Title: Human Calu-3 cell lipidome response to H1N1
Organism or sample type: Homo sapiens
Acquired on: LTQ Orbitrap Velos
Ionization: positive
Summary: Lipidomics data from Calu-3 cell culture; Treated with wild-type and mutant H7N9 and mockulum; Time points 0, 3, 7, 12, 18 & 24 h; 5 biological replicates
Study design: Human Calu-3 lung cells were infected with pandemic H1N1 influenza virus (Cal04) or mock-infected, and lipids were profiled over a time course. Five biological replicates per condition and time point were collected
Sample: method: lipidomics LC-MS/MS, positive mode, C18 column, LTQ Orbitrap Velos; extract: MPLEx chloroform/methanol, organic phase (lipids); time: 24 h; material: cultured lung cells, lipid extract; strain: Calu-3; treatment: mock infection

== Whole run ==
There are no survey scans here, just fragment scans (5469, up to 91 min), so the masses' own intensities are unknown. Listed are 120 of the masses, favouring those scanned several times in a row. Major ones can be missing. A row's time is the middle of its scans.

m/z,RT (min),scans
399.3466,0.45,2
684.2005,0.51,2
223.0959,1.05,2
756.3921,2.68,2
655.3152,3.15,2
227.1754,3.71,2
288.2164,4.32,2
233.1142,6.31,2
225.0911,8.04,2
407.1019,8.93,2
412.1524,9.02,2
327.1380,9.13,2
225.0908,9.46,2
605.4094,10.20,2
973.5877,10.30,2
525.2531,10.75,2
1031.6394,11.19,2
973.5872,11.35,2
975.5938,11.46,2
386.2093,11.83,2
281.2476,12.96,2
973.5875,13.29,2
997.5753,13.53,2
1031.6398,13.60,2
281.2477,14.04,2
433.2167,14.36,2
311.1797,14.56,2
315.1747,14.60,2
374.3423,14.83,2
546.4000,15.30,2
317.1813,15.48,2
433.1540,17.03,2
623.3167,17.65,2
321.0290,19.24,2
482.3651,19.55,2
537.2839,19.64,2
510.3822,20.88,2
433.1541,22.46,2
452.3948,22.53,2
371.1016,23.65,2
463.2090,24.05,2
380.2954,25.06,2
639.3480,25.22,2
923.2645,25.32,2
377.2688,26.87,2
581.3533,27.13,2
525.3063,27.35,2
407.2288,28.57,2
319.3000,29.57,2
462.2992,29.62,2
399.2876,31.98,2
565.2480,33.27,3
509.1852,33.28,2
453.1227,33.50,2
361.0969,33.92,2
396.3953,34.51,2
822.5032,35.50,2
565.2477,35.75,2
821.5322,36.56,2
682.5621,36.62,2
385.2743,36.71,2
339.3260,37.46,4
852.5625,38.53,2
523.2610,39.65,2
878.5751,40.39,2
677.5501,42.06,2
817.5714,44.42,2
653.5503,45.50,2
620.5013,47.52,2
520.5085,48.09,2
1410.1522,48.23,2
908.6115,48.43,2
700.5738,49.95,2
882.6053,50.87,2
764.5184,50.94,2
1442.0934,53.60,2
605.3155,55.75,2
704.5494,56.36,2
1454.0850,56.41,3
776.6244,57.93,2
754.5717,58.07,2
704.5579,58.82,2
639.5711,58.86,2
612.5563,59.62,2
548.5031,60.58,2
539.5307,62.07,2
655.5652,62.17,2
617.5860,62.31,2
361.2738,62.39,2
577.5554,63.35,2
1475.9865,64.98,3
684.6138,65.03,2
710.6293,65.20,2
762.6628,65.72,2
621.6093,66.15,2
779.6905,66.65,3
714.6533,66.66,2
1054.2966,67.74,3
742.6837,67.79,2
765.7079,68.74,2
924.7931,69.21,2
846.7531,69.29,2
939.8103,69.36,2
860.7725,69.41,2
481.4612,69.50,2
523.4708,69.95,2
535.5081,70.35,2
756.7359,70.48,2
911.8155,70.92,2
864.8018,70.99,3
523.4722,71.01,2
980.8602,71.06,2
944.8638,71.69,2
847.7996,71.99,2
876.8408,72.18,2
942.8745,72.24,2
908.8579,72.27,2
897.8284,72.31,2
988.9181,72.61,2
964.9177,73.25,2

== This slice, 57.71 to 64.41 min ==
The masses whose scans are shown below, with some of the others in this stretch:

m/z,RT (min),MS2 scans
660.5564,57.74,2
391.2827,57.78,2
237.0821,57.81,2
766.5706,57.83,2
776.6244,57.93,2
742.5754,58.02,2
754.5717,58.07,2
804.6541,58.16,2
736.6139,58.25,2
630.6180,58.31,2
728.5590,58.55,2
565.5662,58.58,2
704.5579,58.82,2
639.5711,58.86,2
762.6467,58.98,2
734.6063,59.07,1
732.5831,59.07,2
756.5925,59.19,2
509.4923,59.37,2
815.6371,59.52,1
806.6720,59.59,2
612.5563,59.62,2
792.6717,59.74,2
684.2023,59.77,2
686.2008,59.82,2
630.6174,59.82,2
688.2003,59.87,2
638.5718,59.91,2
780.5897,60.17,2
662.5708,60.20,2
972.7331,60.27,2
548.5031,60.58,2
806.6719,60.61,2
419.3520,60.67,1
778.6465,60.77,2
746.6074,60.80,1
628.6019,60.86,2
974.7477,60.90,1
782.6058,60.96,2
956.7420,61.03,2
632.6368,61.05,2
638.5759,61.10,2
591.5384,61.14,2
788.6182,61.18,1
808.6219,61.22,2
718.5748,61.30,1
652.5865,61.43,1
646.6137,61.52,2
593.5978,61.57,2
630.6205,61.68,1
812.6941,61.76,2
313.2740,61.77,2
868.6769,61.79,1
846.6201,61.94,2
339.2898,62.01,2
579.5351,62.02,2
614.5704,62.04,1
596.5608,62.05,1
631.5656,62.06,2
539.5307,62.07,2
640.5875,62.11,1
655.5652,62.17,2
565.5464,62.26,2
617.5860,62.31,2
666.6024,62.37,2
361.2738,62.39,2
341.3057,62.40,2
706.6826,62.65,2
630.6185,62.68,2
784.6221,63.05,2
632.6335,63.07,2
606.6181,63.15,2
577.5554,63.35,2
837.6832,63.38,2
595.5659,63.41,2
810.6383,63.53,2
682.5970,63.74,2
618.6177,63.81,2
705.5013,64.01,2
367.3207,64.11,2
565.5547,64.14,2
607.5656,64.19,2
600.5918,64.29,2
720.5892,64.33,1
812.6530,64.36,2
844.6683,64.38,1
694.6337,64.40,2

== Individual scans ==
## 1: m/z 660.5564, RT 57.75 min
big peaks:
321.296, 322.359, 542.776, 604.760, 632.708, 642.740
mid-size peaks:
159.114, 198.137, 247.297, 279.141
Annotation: Best ion formula, uncertain: C41H74NO5+.

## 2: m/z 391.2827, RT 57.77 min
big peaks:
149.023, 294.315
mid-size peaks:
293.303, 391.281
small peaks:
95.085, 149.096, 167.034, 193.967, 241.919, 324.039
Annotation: Best ion formula, uncertain: C24H39O4+. A better scan would help confirm this. Estimated probability 0.68.
Peak assignments: 391.281: C24H39O4+ (precursor) | 167.034: C8H7O4+ | 149.023: C8H5O3+

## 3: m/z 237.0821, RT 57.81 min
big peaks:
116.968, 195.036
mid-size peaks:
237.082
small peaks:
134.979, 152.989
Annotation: Likely inorganic or metal-containing ion. Estimated probability 0.93.

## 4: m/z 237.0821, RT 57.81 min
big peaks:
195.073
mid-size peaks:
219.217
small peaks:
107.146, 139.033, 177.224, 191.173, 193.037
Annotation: Likely inorganic or metal-containing ion. A better scan would help confirm this. Estimated probability 0.91.

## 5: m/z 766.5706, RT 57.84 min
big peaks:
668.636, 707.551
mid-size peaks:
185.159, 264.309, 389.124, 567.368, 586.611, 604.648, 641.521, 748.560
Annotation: The ion is C44H81NO7P+. A better scan would help confirm this.

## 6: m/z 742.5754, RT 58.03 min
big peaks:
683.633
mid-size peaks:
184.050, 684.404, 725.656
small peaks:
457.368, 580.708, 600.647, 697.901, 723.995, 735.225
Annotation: Best ion formula, uncertain: C42H81NO7P+. Some main peaks are unassigned, so the spectrum may be mixed.

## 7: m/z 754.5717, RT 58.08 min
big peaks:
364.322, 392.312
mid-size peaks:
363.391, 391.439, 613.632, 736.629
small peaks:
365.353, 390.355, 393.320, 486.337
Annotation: Best ion formula, uncertain: C43H81NO7P+. A better scan would help confirm this.

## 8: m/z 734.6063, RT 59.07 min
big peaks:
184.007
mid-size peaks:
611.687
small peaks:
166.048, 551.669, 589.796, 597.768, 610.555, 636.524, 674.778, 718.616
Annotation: Ranked ion formulas (unconfirmed): C41H85NO7P+, score 0.30. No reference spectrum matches.

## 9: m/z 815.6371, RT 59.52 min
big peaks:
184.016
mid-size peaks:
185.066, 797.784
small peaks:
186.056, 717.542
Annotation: Best ion formula, uncertain: C48H88NaO8+. Another ion of the same compound would help confirm this. Estimated probability 0.79.
Peak assignments: 185.066: C5H13O7+

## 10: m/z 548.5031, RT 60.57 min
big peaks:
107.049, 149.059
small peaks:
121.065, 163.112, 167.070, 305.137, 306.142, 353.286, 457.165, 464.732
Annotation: Likely Irganox 1076, CCCCCCCCCCCCCCCCCCOC(=O)CCc1cc(C(C)(C)C)c(O)c(C(C)(C)C)c1 or a close isomer (C35H62O3, [M+NH4]+). Estimated probability 0.80.
Peak assignments: 167.070: C9H11O3+ | 163.112: C11H15O+ | 149.059: C9H9O2+ | 107.049: C7H7O+

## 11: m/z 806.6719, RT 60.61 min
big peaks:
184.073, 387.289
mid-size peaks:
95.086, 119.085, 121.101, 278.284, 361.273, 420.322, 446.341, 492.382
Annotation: By mass alone: 121.101 C9H13+, 119.085 C9H11+, 95.086 C7H11+. Formula: undetermined. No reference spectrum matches.

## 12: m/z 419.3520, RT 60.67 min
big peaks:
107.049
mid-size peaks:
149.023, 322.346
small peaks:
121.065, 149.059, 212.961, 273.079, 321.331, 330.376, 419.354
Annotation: Tentatively octadecyl 3-(4-hydroxyphenyl)propanoate, CCCCCCCCCCCCCCCCCCOC(=O)CCc1ccc(O)cc1 or a related isomer (C27H46O3, [M+H]+). Estimated probability 0.56.
Peak assignments: 419.354: C27H47O3+ (precursor) | 107.049: C7H7O+

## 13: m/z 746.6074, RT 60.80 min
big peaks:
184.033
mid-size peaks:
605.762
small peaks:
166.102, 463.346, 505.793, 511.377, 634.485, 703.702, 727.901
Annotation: Best ion formula, uncertain: C42H85NO7P+. Another ion of the same compound would help confirm this.

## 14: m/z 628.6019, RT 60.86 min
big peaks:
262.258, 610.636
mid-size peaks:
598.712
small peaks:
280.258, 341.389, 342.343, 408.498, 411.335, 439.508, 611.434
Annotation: The ion is C42H78NO2+. A better scan would help confirm this. Some main peaks are unassigned, so the spectrum may be mixed.

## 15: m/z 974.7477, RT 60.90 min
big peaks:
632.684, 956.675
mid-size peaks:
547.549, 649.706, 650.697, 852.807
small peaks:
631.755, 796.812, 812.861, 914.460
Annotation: Best ion formula, uncertain: C54H104NO13+. A better scan would help confirm this.

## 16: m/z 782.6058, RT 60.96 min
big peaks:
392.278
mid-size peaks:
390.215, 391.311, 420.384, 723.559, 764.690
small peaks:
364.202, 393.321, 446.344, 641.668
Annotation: Likely the lipid PE 40:2 (C45H86NO8P, [M+H-H2O]+). Estimated probability 0.71.
Peak assignments: 723.559: C42H78NO6P+• | 420.384: C27H50NO2+ | 392.278: C23H38NO4+ | 364.202: C20H31NO3P+

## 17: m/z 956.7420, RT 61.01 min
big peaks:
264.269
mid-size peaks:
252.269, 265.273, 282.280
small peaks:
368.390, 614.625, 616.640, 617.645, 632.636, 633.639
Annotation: A weak lead: Hex2Cer 42:1;O2, C54H103NO13, [M+H-H2O]+. Estimated probability 0.66.
Peak assignments: 632.636: C42H82NO2+ | 616.640: C42H82NO+ | 614.625: C42H80NO+ | 368.390: C24H50NO+ | 282.280: C18H36NO+ | 264.269: C18H34N+ | 252.269: C17H34N+

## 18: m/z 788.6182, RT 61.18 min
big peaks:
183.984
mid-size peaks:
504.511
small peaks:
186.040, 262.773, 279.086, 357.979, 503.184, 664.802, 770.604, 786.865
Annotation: Best ion formula, uncertain: C44H87NO8P+. Some main peaks are unassigned, so the spectrum may be mixed.

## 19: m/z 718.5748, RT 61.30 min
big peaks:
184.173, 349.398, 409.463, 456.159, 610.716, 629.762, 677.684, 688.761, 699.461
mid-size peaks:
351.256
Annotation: Best ion formula, uncertain: C40H81NO7P+. A better scan would help confirm this.

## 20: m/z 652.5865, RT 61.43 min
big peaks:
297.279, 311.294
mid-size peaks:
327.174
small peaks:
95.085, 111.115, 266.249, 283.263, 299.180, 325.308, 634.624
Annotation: Ranked ion formulas (unconfirmed): C40H78NO5+, score 0.89. The first would be C40H74O5 as [M+NH4]+. Assuming C40H78NO5+: peaks explained: 311.294 C20H39O2+, 297.279 C19H37O2+, 283.263 C18H35O2+. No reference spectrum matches.

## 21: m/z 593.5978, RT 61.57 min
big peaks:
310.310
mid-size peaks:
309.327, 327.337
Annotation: Tentatively CCCCCCCCCCCCCCCCCC(=O)NCCNC(=O)CCCCCCCCCCCCCCCCC or a related isomer (C38H76N2O2, [M+H]+). Estimated probability 0.52.
Peak assignments: 327.337: C20H43N2O+ | 310.310: C20H40NO+ | 309.327: C20H41N2+
Possible structures for C38H76N2O2 [M+H]+ (probability): CCCCCCCCCCCCCCCCCC(=O)NCCNC(=O)CCCCCCCCCCCCCCCCC: 48% | other: 52%

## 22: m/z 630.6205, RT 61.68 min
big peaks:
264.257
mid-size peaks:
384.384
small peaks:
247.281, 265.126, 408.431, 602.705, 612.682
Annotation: Best ion formula, uncertain: C42H80NO2+. A better scan would help confirm this. Some main peaks are unassigned, so the spectrum may be mixed.

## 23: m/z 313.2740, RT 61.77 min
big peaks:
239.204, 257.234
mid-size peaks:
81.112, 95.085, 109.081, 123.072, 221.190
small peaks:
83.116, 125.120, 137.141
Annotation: The ion is C19H37O3+. A better scan would help confirm this. Some main peaks are unassigned, so the spectrum may be mixed.

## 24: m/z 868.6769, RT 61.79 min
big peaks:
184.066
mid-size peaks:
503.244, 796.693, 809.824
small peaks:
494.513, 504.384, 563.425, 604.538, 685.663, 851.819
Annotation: A weak lead: PC 42:3, C50H94NO8P, [M+H]+. A better scan would help confirm this. Estimated probability 0.67.
Peak assignments: 796.693: C48H95NO5P+ (loss of C2O3) | 685.663: C43H90O3P+ (loss of C7H5NO5) | 563.425: C34H60O4P+ | 504.384: C27H55NO5P+

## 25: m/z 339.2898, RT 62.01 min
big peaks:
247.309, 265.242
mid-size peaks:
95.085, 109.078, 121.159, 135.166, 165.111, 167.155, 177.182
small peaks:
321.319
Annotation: The ion is C21H39O3+. A better scan would help confirm this. Some main peaks are unassigned, so the spectrum may be mixed.

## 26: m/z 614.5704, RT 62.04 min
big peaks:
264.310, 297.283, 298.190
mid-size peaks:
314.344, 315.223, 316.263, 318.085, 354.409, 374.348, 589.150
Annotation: Best ion formula, uncertain: C37H76NO5+. A better scan would help confirm this.

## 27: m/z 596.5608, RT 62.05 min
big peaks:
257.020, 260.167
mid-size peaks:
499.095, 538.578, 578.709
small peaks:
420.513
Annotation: Best ion formula, uncertain: C37H74NO4+. Another ion of the same compound would help confirm this.

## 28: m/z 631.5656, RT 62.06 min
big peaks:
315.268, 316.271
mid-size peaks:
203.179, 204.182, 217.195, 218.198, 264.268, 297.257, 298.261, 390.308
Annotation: The ion is C41H75O4+. Estimated probability 0.96.
Peak assignments: 315.268: C22H35O+ | 297.257: C22H33+ | 217.195: C16H25+ | 203.179: C15H23+

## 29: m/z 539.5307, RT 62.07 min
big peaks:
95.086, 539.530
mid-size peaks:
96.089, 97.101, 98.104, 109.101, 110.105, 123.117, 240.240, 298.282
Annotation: By mass alone: 123.117 C9H15+, 109.101 C8H13+, 97.101 C7H13+, 95.086 C7H11+. Formula: undetermined. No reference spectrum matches.

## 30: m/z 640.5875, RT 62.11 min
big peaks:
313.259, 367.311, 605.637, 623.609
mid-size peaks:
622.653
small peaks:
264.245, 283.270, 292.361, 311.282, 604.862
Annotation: Best ion formula, uncertain: C39H78NO5+.

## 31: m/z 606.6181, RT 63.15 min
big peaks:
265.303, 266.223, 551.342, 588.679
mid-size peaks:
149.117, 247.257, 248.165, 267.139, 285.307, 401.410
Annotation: The ion is C40H80NO2+. A better scan would help confirm this.

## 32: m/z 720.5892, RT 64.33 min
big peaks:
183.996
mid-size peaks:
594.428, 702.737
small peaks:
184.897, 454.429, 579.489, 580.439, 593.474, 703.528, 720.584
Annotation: Best ion formula, uncertain: C40H83NO7P+. A better scan would help confirm this.

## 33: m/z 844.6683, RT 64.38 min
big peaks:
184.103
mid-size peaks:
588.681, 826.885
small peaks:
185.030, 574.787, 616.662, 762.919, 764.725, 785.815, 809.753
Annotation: Best ion formula, uncertain: C48H93NO8P+. The selected precursor is its M+2 isotope peak.

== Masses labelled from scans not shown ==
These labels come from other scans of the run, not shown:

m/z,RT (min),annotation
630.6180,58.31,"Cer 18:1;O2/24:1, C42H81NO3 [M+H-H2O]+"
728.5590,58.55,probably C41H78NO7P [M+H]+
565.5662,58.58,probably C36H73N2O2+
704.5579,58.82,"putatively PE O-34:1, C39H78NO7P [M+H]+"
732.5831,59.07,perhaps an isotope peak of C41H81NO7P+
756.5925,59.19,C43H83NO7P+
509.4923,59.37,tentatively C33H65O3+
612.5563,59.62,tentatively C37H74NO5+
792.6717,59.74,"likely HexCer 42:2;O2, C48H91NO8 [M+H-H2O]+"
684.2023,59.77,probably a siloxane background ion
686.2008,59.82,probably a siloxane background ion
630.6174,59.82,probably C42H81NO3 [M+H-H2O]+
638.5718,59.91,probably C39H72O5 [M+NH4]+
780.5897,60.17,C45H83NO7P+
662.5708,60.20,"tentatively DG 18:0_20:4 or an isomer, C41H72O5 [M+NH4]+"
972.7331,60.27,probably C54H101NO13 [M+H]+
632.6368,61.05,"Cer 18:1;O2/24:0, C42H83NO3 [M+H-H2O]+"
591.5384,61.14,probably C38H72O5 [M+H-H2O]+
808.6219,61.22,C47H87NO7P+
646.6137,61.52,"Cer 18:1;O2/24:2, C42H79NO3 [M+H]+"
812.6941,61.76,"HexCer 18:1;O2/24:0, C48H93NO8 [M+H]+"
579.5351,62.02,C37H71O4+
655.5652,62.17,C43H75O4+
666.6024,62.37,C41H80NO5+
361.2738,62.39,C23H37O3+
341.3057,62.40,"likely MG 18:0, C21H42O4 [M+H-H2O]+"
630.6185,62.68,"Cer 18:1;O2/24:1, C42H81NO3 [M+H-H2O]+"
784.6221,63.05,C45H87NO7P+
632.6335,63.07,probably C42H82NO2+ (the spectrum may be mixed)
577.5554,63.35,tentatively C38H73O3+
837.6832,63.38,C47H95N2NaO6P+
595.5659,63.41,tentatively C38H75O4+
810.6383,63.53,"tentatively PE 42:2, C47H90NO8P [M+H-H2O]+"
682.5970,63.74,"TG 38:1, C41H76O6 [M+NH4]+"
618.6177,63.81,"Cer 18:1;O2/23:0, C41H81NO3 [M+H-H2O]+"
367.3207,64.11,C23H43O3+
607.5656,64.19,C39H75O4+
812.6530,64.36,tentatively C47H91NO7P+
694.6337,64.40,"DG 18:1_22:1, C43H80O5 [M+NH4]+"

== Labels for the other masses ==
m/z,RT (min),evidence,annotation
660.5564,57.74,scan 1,tentatively C41H74NO5+
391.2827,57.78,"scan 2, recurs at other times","tentatively C24H39O4+ (perhaps background, or a peak's tail)"
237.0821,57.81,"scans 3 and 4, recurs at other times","probably an inorganic or metal-containing ion (perhaps background, or a peak's tail)"
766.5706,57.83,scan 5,probably C44H81NO7P+
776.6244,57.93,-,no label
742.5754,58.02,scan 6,tentatively C42H81NO7P+ (the spectrum may be mixed)
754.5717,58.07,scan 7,tentatively C43H81NO7P+
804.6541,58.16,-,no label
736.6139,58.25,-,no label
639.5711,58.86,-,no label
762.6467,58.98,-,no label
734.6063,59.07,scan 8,no label
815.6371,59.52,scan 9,tentatively C48H88NaO8+
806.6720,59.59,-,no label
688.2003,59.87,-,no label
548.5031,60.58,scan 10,"likely Irganox 1076 or an isomer, C35H62O3 [M+NH4]+, usually a lab contaminant"
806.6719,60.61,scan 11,no label
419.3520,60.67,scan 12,"tentatively octadecyl 3-(4-hydroxyphenyl)propanoate or an isomer, C27H46O3 [M+H]+, usually a lab contaminant"
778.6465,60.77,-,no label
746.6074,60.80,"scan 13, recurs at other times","tentatively C42H85NO7P+ (perhaps background, or a peak's tail)"
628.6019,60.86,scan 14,probably C42H78NO2+ (the spectrum may be mixed)
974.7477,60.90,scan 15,tentatively C54H104NO13+
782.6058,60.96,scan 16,"likely PE 40:2, C45H86NO8P [M+H-H2O]+"
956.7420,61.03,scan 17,"tentatively Hex2Cer 42:1;O2, C54H103NO13 [M+H-H2O]+"
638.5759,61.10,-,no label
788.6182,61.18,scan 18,tentatively C44H87NO8P+ (the spectrum may be mixed)
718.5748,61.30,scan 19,tentatively C40H81NO7P+
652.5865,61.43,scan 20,no label
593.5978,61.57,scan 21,"tentatively CCCCCCCCCCCCCCCCCC(=O)NCCNC(=O)CCCCCCCCCCCCCCCCC or an isomer, C38H76N2O2 [M+H]+, usually a lab contaminant"
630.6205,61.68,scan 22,tentatively C42H80NO2+ (the spectrum may be mixed)
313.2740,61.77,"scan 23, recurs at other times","probably C19H37O3+ (the spectrum may be mixed) (perhaps background, or a peak's tail)"
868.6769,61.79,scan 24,"tentatively PC 42:3, C50H94NO8P [M+H]+"
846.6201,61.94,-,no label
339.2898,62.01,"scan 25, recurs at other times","probably C21H39O3+ (the spectrum may be mixed) (perhaps background, or a peak's tail)"
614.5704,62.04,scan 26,tentatively C37H76NO5+
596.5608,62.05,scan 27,tentatively C37H74NO4+
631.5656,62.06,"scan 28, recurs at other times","C41H75O4+ (perhaps background, or a peak's tail)"
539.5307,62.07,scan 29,no label
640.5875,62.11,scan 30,tentatively C39H78NO5+
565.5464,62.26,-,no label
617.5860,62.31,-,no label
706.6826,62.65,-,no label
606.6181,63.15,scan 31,probably C40H80NO2+
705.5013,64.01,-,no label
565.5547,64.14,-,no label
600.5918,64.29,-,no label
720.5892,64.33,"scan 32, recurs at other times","tentatively C40H83NO7P+ (perhaps background, or a peak's tail)"
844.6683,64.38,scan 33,perhaps an isotope peak of C48H93NO8P+